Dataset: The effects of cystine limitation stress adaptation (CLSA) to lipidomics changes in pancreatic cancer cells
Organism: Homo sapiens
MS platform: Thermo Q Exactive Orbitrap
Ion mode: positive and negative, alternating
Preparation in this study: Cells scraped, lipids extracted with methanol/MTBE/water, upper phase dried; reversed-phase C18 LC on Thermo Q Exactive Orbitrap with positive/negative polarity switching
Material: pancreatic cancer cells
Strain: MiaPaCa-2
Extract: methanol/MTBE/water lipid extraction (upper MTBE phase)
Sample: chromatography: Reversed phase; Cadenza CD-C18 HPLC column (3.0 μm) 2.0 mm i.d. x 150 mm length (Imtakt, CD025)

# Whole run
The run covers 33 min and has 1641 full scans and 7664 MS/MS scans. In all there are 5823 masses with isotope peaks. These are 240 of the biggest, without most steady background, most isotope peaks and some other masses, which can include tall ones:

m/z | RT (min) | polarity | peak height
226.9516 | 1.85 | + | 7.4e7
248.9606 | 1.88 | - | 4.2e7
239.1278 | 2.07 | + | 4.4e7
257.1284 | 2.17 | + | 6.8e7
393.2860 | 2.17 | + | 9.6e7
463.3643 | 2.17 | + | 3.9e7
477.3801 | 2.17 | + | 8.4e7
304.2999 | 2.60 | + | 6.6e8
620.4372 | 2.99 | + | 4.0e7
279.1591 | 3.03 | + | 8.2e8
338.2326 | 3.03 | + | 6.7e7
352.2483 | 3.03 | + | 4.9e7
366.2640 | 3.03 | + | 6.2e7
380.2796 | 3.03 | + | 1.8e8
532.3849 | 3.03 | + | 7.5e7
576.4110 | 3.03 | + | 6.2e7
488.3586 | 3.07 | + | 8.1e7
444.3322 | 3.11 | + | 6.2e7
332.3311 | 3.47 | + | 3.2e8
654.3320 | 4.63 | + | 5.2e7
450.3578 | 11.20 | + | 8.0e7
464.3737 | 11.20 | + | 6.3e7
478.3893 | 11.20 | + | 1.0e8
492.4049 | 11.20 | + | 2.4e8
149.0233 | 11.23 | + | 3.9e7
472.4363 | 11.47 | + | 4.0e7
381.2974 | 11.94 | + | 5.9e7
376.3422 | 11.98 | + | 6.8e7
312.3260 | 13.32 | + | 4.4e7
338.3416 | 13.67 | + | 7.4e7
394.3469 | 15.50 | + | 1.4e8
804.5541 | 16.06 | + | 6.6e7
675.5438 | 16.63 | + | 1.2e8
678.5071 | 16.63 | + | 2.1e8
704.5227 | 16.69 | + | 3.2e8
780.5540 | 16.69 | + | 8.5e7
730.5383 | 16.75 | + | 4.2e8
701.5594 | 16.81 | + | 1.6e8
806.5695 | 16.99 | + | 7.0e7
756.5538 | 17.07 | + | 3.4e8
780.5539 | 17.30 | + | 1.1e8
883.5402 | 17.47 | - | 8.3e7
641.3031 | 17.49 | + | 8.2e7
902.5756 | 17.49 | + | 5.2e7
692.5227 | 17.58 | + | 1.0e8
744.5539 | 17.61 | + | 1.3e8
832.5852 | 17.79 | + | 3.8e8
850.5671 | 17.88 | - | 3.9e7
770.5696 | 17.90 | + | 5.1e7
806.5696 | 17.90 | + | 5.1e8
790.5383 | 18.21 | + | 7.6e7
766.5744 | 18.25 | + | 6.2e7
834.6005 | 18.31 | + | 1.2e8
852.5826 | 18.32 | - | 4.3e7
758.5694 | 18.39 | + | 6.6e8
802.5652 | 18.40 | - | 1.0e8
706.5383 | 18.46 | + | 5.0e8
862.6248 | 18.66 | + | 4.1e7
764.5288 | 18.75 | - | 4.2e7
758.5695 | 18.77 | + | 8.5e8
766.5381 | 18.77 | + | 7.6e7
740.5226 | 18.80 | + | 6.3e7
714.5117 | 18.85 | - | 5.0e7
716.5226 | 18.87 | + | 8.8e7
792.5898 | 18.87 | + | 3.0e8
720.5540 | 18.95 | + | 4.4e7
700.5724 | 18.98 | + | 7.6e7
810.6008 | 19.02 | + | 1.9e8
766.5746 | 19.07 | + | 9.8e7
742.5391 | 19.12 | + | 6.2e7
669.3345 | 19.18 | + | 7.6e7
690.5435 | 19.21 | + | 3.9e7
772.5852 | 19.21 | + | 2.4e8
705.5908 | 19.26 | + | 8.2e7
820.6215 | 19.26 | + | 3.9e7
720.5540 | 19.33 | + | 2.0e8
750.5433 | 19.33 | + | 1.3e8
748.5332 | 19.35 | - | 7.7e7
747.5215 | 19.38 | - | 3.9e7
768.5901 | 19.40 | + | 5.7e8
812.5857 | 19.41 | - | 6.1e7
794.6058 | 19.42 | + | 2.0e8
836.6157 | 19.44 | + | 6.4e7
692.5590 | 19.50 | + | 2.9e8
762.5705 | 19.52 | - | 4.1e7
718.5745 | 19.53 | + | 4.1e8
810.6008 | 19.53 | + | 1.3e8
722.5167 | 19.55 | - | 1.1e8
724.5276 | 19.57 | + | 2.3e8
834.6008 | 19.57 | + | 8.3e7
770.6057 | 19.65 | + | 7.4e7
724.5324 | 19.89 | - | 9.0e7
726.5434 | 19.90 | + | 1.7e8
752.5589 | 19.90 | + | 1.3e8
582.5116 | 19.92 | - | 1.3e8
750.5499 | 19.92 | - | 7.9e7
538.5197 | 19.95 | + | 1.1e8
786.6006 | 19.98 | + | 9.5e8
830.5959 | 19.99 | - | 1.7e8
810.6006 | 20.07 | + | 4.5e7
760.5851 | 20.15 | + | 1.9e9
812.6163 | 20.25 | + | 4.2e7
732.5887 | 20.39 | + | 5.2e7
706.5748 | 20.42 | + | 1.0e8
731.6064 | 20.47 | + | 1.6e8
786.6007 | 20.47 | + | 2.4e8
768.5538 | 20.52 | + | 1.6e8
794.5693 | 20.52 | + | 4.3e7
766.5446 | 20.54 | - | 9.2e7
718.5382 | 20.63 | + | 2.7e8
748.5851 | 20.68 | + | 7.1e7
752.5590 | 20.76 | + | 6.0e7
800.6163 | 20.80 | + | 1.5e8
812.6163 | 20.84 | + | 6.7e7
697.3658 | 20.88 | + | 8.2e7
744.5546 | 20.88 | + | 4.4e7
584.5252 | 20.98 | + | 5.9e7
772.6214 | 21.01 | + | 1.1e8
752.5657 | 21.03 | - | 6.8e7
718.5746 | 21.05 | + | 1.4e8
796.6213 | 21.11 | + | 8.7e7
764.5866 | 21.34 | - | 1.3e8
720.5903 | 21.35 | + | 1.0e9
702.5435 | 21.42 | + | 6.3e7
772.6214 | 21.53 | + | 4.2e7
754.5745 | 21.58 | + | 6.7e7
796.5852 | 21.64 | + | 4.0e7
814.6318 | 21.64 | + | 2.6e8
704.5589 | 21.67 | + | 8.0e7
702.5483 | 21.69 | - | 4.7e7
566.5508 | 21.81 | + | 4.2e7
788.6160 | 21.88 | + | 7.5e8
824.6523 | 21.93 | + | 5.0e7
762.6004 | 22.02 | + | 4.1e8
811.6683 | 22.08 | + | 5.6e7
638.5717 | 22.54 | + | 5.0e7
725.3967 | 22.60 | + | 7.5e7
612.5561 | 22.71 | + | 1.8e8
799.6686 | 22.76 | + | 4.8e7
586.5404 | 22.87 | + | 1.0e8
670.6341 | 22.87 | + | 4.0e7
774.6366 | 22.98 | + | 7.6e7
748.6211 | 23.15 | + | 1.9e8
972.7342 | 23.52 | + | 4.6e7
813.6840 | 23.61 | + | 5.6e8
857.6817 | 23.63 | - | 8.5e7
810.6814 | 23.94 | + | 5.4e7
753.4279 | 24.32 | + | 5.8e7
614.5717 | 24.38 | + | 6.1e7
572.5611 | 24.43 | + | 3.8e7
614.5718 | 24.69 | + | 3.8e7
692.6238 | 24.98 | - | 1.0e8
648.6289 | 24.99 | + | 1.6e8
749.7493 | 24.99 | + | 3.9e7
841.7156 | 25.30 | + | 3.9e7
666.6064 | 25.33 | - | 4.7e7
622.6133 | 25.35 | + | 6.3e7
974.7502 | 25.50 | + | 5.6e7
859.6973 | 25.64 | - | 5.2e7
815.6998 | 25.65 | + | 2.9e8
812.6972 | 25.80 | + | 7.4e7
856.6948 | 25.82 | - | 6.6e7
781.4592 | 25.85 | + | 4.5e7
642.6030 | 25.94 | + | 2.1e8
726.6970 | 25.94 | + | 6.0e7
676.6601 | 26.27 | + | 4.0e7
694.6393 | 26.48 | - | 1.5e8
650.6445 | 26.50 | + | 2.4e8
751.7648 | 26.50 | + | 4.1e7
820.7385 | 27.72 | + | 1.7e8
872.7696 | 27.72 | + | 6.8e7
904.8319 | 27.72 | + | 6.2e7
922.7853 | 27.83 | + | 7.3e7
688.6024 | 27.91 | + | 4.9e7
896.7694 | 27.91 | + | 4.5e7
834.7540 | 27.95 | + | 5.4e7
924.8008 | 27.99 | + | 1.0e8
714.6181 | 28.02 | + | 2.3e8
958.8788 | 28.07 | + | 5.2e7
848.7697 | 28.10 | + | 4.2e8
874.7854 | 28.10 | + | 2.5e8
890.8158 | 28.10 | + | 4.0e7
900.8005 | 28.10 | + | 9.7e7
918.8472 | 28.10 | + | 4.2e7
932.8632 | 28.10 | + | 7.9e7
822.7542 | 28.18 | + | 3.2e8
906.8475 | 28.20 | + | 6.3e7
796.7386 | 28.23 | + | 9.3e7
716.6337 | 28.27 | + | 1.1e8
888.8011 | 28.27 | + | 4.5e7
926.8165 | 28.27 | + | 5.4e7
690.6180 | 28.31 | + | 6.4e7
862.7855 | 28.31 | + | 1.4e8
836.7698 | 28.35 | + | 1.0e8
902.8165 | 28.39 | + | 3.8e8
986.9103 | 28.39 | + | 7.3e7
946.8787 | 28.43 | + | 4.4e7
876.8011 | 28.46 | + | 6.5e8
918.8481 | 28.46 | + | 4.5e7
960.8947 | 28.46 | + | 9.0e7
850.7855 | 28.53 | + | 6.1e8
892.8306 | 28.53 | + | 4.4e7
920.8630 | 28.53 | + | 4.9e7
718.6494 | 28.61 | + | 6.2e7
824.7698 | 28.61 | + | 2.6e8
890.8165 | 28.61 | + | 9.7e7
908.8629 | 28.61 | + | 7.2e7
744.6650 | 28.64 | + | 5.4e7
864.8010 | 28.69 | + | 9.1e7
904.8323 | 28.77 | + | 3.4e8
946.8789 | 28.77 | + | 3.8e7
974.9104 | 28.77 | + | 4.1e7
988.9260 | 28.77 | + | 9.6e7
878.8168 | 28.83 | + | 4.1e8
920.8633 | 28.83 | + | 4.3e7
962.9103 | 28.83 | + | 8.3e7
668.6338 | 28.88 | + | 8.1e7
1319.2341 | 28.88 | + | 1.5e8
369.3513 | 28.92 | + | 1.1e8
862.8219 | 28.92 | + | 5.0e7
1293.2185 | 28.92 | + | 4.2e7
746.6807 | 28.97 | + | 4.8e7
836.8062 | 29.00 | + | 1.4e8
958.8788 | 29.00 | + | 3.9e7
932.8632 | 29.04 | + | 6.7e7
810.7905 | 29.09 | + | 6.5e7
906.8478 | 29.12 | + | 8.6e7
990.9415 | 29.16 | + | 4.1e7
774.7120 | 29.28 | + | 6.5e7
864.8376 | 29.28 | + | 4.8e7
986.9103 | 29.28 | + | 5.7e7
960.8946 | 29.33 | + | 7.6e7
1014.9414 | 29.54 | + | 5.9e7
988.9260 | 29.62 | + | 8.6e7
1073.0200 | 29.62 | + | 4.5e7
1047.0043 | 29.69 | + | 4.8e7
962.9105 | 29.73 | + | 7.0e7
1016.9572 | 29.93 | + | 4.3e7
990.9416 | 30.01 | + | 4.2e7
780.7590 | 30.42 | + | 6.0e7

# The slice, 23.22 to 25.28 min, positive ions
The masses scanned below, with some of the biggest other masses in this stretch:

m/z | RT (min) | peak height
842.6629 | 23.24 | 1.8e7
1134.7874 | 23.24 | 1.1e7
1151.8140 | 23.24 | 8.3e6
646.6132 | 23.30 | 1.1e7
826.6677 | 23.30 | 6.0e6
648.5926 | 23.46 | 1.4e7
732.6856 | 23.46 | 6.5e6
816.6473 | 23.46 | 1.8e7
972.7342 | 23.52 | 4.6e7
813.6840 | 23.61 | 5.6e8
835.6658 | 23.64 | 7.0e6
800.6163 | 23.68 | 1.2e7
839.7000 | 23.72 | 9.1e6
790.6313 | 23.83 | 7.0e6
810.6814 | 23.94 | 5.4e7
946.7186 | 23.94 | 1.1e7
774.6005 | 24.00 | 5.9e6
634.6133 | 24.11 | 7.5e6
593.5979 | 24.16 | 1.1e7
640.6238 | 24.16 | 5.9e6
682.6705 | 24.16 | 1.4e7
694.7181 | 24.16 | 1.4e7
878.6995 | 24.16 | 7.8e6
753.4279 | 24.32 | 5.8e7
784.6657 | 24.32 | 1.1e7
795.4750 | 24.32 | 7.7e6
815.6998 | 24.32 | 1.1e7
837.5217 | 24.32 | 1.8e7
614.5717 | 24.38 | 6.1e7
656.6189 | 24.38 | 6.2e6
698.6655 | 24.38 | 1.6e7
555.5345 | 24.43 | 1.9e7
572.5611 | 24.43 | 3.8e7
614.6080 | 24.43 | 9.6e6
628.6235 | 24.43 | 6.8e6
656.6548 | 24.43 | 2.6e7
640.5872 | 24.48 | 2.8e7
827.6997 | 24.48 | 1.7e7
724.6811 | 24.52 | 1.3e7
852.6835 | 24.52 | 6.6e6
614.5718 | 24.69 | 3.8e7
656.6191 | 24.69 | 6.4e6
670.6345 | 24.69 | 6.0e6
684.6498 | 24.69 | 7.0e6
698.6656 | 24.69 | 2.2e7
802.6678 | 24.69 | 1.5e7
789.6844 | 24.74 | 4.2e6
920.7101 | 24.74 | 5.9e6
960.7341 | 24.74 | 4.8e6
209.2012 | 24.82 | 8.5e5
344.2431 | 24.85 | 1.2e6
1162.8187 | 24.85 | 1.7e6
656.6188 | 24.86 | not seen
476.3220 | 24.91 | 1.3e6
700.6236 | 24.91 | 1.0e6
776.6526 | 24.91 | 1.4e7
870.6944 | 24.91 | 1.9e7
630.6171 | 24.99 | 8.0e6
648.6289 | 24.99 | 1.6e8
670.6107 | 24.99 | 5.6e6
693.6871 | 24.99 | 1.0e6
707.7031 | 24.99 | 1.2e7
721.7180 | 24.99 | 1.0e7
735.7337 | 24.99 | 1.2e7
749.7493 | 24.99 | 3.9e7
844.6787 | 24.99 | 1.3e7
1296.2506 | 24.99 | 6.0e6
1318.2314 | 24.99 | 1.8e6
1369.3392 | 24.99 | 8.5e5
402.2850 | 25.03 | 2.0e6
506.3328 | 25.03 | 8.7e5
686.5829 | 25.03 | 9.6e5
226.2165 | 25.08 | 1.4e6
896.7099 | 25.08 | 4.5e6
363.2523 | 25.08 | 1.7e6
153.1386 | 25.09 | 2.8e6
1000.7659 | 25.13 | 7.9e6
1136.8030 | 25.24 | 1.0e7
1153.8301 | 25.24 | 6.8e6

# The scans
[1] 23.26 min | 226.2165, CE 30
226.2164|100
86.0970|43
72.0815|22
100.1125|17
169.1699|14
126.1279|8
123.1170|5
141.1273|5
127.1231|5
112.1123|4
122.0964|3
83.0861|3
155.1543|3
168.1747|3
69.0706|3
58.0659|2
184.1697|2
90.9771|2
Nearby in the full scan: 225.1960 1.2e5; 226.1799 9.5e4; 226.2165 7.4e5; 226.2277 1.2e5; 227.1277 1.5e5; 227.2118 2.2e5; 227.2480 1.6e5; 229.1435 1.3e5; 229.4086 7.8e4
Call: Likely formula C14H27NO ([M+H]+, ion C14H28NO+).
Peak assignments:
- 226.2164 = precursor
- 184.1697 = C11H22NO+
- 168.1747 = C11H22N+
- 141.1273 = C9H17O+
- 126.1279 = C8H16N+
- 123.1170 = C9H15+
- 122.0964 = C8H12N+
- 112.1123 = C7H14N+
- 100.1125 = C6H14N+
- 86.0970 = C5H12N+
- 83.0861 = C6H11+
- 72.0815 = C4H10N+
- 69.0706 = C5H9+
- 58.0659 = C3H8N+

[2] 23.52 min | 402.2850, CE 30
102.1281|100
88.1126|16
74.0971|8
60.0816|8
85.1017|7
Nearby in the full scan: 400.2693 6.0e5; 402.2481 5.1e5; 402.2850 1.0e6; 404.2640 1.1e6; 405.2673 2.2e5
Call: Best ion formula, uncertain: C21H40NO6+.
Peak assignments:
- 102.1281 = C6H16N+
- 88.1126 = C5H14N+
- 85.1017 = C6H13+
- 74.0971 = C4H12N+
- 60.0816 = C3H10N+

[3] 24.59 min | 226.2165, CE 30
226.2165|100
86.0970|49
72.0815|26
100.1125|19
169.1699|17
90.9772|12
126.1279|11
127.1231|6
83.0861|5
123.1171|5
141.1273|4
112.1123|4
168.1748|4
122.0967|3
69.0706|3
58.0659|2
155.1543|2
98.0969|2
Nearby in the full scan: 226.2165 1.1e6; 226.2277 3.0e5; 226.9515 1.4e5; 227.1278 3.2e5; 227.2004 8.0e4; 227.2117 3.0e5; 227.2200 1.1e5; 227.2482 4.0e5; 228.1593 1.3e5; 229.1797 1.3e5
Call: Likely formula C14H27NO ([M+H]+, ion C14H28NO+).
Peak assignments:
- 226.2165 = precursor
- 168.1748 = C11H22N+
- 141.1273 = C9H17O+
- 126.1279 = C8H16N+
- 123.1171 = C9H15+
- 122.0967 = C8H12N+
- 112.1123 = C7H14N+
- 100.1125 = C6H14N+
- 98.0969 = C6H12N+
- 86.0970 = C5H12N+
- 83.0861 = C6H11+
- 72.0815 = C4H10N+
- 69.0706 = C5H9+
- 58.0659 = C3H8N+

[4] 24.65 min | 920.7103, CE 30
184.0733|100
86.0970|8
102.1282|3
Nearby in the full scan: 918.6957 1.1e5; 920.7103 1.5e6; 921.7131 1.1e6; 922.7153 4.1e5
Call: Likely formula C54H98NO8P ([M+H]+, ion C54H99NO8P+).
Peak assignments:
- 184.0733 = C5H15NO4P+
- 86.0970 = C5H12N+

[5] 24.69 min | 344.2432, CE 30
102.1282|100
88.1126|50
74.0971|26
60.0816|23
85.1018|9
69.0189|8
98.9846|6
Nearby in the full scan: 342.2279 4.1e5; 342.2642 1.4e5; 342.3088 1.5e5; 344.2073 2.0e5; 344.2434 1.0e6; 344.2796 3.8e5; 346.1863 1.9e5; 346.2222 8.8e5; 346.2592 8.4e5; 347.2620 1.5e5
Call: Best ion formula, uncertain: C18H34NO5+.
Peak assignments:
- 102.1282 = C6H16N+
- 88.1126 = C5H14N+
- 85.1018 = C6H13+
- 74.0971 = C4H12N+
- 60.0816 = C3H10N+

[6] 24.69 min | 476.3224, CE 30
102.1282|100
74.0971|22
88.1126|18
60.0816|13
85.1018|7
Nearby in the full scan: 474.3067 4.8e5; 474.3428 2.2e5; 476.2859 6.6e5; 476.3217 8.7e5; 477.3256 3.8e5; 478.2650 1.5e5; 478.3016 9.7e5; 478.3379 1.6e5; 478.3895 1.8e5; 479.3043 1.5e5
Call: Low-mass fragments fit 102.1282 C6H16N+, 88.1126 C5H14N+, 85.1018 C6H13+, 74.0971 C4H12N+, 60.0816 C3H10N+. Ranked ion formulas (unconfirmed): C24H46NO8+ 0.90.

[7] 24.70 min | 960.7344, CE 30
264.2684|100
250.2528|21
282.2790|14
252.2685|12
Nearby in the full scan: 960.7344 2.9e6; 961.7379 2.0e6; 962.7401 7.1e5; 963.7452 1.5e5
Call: Likely formula C53H101NO13 ([M+H]+, ion C53H102NO13+). Class: Sphingolipids.
Peak assignments:
- 282.2790 = C18H36NO+
- 264.2684 = C18H34N+
- 252.2685 = C17H34N+
- 250.2528 = C17H32N+

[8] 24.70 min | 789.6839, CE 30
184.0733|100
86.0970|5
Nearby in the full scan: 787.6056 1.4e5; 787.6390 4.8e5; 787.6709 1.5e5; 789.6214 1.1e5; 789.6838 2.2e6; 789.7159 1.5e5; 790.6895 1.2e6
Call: Likely formula C45H93N2O6P ([M+H]+, ion C45H94N2O6P+).
Peak assignments:
- 184.0733 = C5H15NO4P+
- 86.0970 = C5H12N+

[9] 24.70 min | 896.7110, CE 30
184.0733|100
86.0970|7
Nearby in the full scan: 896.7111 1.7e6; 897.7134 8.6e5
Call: Fragments are those of a phosphatidylcholine. Mass fits PC 44:3, C52H98NO8P, as [M+H]+.
Peak assignments:
- 184.0733 = C5H15NO4P+
- 86.0970 = C5H12N+

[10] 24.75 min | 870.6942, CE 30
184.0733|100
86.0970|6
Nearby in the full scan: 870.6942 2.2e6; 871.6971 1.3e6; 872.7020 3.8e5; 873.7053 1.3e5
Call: Likely formula C50H96NO8P ([M+H]+, ion C50H97NO8P+). Class: Glycerophospholipids.
Peak assignments:
- 184.0733 = C5H15NO4P+
- 86.0970 = C5H12N+

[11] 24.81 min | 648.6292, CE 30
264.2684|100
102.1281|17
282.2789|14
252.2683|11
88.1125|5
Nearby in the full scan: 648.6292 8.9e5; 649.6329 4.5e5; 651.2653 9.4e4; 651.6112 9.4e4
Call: [M+H]+ of Cer 18:1;O2/24:1, C42H81NO3 (rule-based lipid annotation). Double-bond positions are not determined.
Peak assignments:
- 282.2789 = C18H36NO+
- 264.2684 = C18H34N+
- 252.2683 = C17H34N+
- 102.1281 = C6H16N+
- 88.1125 = C5H14N+

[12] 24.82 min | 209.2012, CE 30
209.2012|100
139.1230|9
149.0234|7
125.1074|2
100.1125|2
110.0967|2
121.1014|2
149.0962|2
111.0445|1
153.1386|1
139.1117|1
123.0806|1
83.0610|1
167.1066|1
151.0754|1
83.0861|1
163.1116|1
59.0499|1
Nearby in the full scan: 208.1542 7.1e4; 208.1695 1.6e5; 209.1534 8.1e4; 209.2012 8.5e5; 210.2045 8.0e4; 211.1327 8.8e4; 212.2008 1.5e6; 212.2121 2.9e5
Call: Best ion formula, uncertain: C13H25N2+.
Peak assignments:
- 209.2012 = precursor
- 153.1386 = C9H17N2+
- 139.1230 = C8H15N2+
- 125.1074 = C7H13N2+
- 121.1014 = C9H13+
- 110.0967 = C7H12N+
- 100.1125 = C6H14N+
- 83.0861 = C6H11+
- 83.0610 = C4H7N2+

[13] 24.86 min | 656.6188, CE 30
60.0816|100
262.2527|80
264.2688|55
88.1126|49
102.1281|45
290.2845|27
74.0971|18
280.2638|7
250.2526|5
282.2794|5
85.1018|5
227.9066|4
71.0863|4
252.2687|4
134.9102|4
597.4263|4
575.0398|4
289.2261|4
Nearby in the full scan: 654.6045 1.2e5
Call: Ranked ion formulas (unconfirmed): C40H82NO5+ 0.86. If C40H82NO5+: fragments: 290.2845 C20H36N+, 282.2794 C18H36NO+, 280.2638 C18H34NO+, 264.2688 C18H34N+, 262.2527 C18H32N+, 252.2687 C17H34N+, 250.2526 C17H32N+, 85.1018 C6H13+, 71.0863 C5H11+.

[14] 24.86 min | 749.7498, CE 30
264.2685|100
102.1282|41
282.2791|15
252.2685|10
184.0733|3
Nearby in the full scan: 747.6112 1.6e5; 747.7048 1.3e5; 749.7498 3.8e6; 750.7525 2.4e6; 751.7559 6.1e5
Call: Best ion formula, uncertain: C48H97N2O3+.
Peak assignments:
- 282.2791 = C18H36NO+
- 264.2685 = C18H34N+
- 252.2685 = C17H34N+
- 102.1282 = C6H16N+

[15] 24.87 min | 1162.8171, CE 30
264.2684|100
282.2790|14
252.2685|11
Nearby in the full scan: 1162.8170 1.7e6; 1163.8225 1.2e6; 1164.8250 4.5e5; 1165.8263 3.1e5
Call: Likely formula C62H115NO18 ([M+H]+, ion C62H116NO18+).
Candidates for C62H115NO18 [M+H]+, with the chance of each:
- CCCCCCCCC=CCCCCCCCCCCCCCCCC(=O)NC(COC1OC(CO)C(OC2OC(CO)C(OC3OC(CO)C(O)C(O)C3O)C(O)C2O)C(O)C1O)C(O)C=CCCCCCCCCCCCCC 0.11
- iGb3Cer d18:1/26:1, CCCCCCCCC=CCCCCCCCCCCCCCCCC(=O)NC(COC1OC(CO)C(OC2OC(CO)C(O)C(OC3OC(CO)C(O)C(O)C3O)C2O)C(O)C1O)C(O)C=CCCCCCCCCCCCCC 0.08
- not listed 0.81
Peak assignments:
- 282.2790 = C18H36NO+
- 264.2684 = C18H34N+
- 252.2685 = C17H34N+

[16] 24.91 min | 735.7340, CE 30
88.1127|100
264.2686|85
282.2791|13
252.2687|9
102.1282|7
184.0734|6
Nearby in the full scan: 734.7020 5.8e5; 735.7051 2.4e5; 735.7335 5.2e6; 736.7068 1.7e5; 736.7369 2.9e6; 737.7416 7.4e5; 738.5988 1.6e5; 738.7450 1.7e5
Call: Ranked ion formulas (unconfirmed): C47H95N2O3+ 0.59. The first would be C47H94N2O3 as [M+H]+. If C47H95N2O3+: assigned product ions: 282.2791 C18H36NO+, 264.2686 C18H34N+, 252.2687 C17H34N+, 102.1282 C6H16N+, 88.1127 C5H14N+.

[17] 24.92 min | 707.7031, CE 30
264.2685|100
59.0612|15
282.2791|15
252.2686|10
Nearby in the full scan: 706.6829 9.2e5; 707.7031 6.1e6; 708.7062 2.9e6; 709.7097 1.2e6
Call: Ranked ion formulas (unconfirmed): C45H91N2O3+ 0.61. The first would be C45H90N2O3 as [M+H]+. If C45H91N2O3+: fragment formulas: 282.2791 C18H36NO+, 264.2685 C18H34N+, 252.2686 C17H34N+, 59.0612 C2H7N2+.

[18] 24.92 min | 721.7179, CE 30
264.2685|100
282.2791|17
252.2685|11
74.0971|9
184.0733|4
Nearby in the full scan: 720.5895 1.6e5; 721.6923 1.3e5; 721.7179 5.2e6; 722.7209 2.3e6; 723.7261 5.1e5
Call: Tentatively the lipid Cer 46:2;O2 (C46H89NO3, [M+NH4]+).
Peak assignments:
- 282.2791 = C18H36NO+
- 264.2685 = C18H34N+
- 252.2685 = C17H34N+
- 74.0971 = C4H12N+

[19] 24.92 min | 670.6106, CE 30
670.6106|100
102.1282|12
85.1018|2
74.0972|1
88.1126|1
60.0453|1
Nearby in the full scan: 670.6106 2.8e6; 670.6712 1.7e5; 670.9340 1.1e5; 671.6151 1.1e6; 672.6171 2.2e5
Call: Comes out with scan 11, and together they fit one molecule, C42H81NO3, as [M+H]+ there and [M+Na]+ here. Tentatively the lipid Cer 42:2;O2 (C42H81NO3, [M+Na]+). Another ion of the same compound would help confirm this.
Peak assignments:
- 670.6106 = precursor
- 102.1282 = C6H16N+
- 88.1126 = C5H14N+
- 85.1018 = C6H13+
- 74.0972 = C4H12N+
- 60.0453 = C2H6NO+

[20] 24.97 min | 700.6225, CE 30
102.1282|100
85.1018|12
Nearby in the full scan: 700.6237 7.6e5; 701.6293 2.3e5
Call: Low-mass fragments fit 102.1282 C6H16N+, 85.1018 C6H13+. Ranked ion formulas (unconfirmed): C45H82NO4+ 0.79.

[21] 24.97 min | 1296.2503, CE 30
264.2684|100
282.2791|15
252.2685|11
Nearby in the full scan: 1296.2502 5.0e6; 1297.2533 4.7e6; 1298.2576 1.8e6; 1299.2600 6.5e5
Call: Appears at about the same time as scan 11, and together they fit one molecule, C42H81NO3, as [M+H]+ there and [2M+H]+ here. The ion is then C84H163N2O6+.
Peak assignments:
- 282.2791 = C18H36NO+
- 264.2684 = C18H34N+
- 252.2685 = C17H34N+

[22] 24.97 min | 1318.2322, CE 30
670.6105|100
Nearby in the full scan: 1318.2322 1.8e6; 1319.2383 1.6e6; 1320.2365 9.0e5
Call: Elutes with scan 11, and together they fit one molecule, C42H81NO3, as [M+H]+ there and [2M+Na]+ here. So this ion is probably C84H162N2NaO6+.

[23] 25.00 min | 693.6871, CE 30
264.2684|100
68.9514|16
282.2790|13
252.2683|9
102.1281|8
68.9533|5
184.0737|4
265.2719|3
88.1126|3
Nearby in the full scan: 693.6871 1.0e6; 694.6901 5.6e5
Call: Tentatively the lipid Cer 44:2;O2 (C44H85NO3, [M+NH4]+).
Peak assignments:
- 282.2790 = C18H36NO+
- 264.2684 = C18H34N+
- 252.2683 = C17H34N+
- 102.1281 = C6H16N+

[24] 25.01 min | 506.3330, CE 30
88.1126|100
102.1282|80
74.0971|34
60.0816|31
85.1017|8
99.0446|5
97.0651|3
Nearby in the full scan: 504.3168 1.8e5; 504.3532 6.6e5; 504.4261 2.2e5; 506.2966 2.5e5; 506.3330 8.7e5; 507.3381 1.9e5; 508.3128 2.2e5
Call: Ranked ion formulas (unconfirmed): C25H48NO9+ 0.85. If C25H48NO9+: fragment formulas: 99.0446 C5H7O2+, 85.1017 C6H13+.

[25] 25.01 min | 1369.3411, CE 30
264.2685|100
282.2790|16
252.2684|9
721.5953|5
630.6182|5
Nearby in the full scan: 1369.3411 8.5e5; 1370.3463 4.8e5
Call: Comes out with scan 23, and the two masses fit one molecule, C44H85NO3, as [M+NH4]+ there and [2M+NH4]+ here. Tentatively the lipid Cer 44:2;O2 (C44H85NO3, [2M+NH4]+). Another ion of the same compound would help confirm this.
Peak assignments:
- 282.2790 = C18H36NO+
- 264.2685 = C18H34N+
- 252.2684 = C17H34N+

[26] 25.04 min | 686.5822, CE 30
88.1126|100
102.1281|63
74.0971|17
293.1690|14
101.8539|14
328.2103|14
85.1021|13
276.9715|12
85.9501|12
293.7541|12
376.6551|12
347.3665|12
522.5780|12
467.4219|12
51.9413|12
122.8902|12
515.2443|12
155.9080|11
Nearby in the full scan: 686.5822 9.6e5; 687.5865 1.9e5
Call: This mass peaks at the same time as that of scan 11, and the two masses fit one molecule, C42H81NO3, as [M+H]+ there and [M+K]+ here. Going by this scan only: Low-mass fragments fit 102.1281 C6H16N+, 88.1126 C5H14N+, 74.0971 C4H12N+. Ranked ion formulas (unconfirmed): C42H76N3O4+ 0.10.

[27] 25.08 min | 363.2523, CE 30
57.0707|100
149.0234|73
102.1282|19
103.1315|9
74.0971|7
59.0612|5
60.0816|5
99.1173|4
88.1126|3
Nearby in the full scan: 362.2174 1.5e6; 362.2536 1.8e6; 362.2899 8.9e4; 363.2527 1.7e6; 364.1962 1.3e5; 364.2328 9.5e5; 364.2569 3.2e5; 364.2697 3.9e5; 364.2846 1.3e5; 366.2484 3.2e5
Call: [M+H]+ of C22H34O4; a weak lead is Diheptyl phthalate, CCCCCCCOC(=O)c1ccccc1C(=O)OCCCCCCC or something close to it.
Peak assignments:
- 149.0234 = C8H5O3+
- 57.0707 = C4H9+

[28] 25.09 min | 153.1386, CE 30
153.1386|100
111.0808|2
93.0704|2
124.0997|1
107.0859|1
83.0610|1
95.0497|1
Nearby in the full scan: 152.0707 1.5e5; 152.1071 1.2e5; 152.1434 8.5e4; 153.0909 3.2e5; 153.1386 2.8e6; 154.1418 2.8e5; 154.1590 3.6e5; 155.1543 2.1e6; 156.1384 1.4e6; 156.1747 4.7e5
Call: Best ion formula, uncertain: C9H17N2+.
Peak assignments:
- 153.1386 = precursor
- 107.0859 = C8H11+
- 93.0704 = C7H9+
- 83.0610 = C4H7N2+

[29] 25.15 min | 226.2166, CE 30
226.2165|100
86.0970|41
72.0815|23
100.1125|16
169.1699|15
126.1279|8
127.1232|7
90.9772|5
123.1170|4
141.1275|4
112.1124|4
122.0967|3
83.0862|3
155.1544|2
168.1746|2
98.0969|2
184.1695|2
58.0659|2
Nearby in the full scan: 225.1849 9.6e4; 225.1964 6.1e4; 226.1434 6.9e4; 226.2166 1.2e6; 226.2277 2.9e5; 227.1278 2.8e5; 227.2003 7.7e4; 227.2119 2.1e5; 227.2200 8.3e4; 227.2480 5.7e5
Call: Likely formula C14H27NO ([M+H]+, ion C14H28NO+).
Peak assignments:
- 226.2165 = precursor
- 184.1695 = C11H22NO+
- 168.1746 = C11H22N+
- 141.1275 = C9H17O+
- 126.1279 = C8H16N+
- 123.1170 = C9H15+
- 122.0967 = C8H12N+
- 112.1124 = C7H14N+
- 100.1125 = C6H14N+
- 98.0969 = C6H12N+
- 86.0970 = C5H12N+
- 83.0862 = C6H11+
- 72.0815 = C4H10N+
- 58.0659 = C3H8N+

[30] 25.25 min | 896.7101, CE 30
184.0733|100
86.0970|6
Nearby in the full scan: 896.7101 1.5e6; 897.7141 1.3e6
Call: Likely the lipid PC 44:3 (C52H98NO8P, [M+H]+).
Peak assignments:
- 184.0733 = C5H15NO4P+
- 86.0970 = C5H12N+

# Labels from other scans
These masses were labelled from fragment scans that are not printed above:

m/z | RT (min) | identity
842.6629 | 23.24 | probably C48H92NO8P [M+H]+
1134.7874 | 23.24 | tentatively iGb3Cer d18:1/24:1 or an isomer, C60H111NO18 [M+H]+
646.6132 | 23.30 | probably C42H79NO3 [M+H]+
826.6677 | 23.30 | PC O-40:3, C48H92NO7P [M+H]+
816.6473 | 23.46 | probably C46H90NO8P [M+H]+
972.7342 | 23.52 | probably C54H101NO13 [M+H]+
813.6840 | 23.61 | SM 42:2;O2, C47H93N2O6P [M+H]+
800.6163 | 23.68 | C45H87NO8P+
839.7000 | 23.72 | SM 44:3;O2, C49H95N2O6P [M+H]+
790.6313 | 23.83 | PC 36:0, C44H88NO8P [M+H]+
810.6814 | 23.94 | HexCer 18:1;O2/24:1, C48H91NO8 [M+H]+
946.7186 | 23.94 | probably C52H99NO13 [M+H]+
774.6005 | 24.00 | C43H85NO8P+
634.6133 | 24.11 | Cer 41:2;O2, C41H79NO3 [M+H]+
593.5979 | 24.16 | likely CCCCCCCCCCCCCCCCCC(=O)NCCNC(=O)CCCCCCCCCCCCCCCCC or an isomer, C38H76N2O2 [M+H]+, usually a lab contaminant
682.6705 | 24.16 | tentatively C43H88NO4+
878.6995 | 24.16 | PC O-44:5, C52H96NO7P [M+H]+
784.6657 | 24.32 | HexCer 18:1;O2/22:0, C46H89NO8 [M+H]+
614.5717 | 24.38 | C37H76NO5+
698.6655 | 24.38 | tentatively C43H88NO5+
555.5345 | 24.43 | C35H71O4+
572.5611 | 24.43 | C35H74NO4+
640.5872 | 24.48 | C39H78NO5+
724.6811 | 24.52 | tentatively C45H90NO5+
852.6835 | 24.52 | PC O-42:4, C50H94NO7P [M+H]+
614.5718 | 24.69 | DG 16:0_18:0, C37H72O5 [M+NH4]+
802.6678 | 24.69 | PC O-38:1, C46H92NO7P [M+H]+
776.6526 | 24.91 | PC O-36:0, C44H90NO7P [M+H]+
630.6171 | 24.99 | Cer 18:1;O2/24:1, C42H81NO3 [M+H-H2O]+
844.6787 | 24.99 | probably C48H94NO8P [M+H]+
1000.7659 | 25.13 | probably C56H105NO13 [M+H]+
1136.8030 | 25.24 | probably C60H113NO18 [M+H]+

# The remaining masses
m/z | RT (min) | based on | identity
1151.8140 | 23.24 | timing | probably [M+NH4]+ of the molecule that gives 1134.7874 (tentatively iGb3Cer d18:1/24:1 or an isomer)
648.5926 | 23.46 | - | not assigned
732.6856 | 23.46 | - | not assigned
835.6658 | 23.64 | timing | probably [M+Na]+ of the molecule that gives 813.6840 (SM 42:2;O2)
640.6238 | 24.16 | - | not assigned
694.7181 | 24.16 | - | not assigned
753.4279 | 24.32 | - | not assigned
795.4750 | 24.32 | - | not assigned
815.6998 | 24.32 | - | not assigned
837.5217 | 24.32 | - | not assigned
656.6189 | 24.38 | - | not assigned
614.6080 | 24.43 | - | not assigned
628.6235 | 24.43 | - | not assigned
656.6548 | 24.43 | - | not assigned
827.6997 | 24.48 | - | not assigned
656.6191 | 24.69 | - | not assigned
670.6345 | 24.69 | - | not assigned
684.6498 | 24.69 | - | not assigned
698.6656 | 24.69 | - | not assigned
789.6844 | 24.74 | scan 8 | probably C45H93N2O6P [M+H]+
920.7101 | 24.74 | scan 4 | probably C54H98NO8P [M+H]+
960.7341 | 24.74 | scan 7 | probably C53H101NO13 [M+H]+
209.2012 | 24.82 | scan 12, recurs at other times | tentatively C13H25N2+ (perhaps background, or a peak's tail)
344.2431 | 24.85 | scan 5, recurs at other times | tentatively C18H34NO5+ (perhaps background, or a peak's tail)
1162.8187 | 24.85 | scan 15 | probably C62H115NO18 [M+H]+
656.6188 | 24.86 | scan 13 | not assigned
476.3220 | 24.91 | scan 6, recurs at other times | not assigned (perhaps background, or a peak's tail)
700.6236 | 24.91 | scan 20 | not assigned
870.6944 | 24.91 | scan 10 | probably C50H96NO8P [M+H]+
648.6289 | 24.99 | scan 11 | Cer 18:1;O2/24:1, C42H81NO3 [M+H]+
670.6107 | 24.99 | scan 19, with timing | probably [M+Na]+ of the molecule that gives 648.6289 (Cer 18:1;O2/24:1)
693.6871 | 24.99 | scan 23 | tentatively Cer 44:2;O2, C44H85NO3 [M+NH4]+
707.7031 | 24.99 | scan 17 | not assigned
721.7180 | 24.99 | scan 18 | tentatively Cer 46:2;O2, C46H89NO3 [M+NH4]+
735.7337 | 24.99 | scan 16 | not assigned
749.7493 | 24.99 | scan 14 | tentatively C48H97N2O3+
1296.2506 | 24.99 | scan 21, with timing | probably [2M+H]+ of the molecule that gives 648.6289 (Cer 18:1;O2/24:1)
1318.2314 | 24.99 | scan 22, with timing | probably [2M+Na]+ of the molecule that gives 648.6289 (Cer 18:1;O2/24:1)
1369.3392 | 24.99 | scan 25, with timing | probably [2M+NH4]+ of the molecule that gives 693.6871 (tentatively Cer 44:2;O2)
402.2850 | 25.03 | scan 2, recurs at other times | tentatively C21H40NO6+ (perhaps background, or a peak's tail)
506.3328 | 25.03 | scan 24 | not assigned
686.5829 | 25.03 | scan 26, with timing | probably [M+K]+ of the molecule that gives 648.6289 (Cer 18:1;O2/24:1)
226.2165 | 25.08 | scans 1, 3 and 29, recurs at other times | probably C14H27NO [M+H]+ (perhaps background, or a peak's tail)
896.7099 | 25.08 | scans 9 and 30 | PC 44:3, C52H98NO8P [M+H]+
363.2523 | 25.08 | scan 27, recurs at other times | tentatively Diheptyl phthalate or an isomer, C22H34O4 [M+H]+, usually a lab contaminant (perhaps background, or a peak's tail)
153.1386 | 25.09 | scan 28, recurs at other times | tentatively C9H17N2+ (perhaps background, or a peak's tail)
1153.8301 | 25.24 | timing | probably [M+NH4]+ of the molecule that gives 1136.8030 (C60H113NO18)

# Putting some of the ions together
- At 23.24 min, 2 masses probably come from one molecule, tentatively iGb3Cer d18:1/24:1 or an isomer (C60H111NO18): 1134.7874 [M+H]+ and 1151.8140 [M+NH4]+.
- At 23.61 min, 2 masses probably come from one molecule, SM 42:2;O2 (C47H93N2O6P): 813.6840 [M+H]+ and 835.6658 [M+Na]+.
- At 24.99 min, 5 masses probably come from one molecule, Cer 18:1;O2/24:1 (C42H81NO3): 648.6289 [M+H]+, 670.6107 [M+Na]+, 686.5829 [M+K]+, 1296.2506 [2M+H]+ and 1318.2314 [2M+Na]+.
- At 24.99 min, 2 masses probably come from one molecule, tentatively Cer 44:2;O2 (C44H85NO3): 693.6871 [M+NH4]+ and 1369.3392 [2M+NH4]+.
- At 25.24 min, 2 masses probably come from one molecule, C60H113NO18: 1136.8030 [M+H]+ and 1153.8301 [M+NH4]+.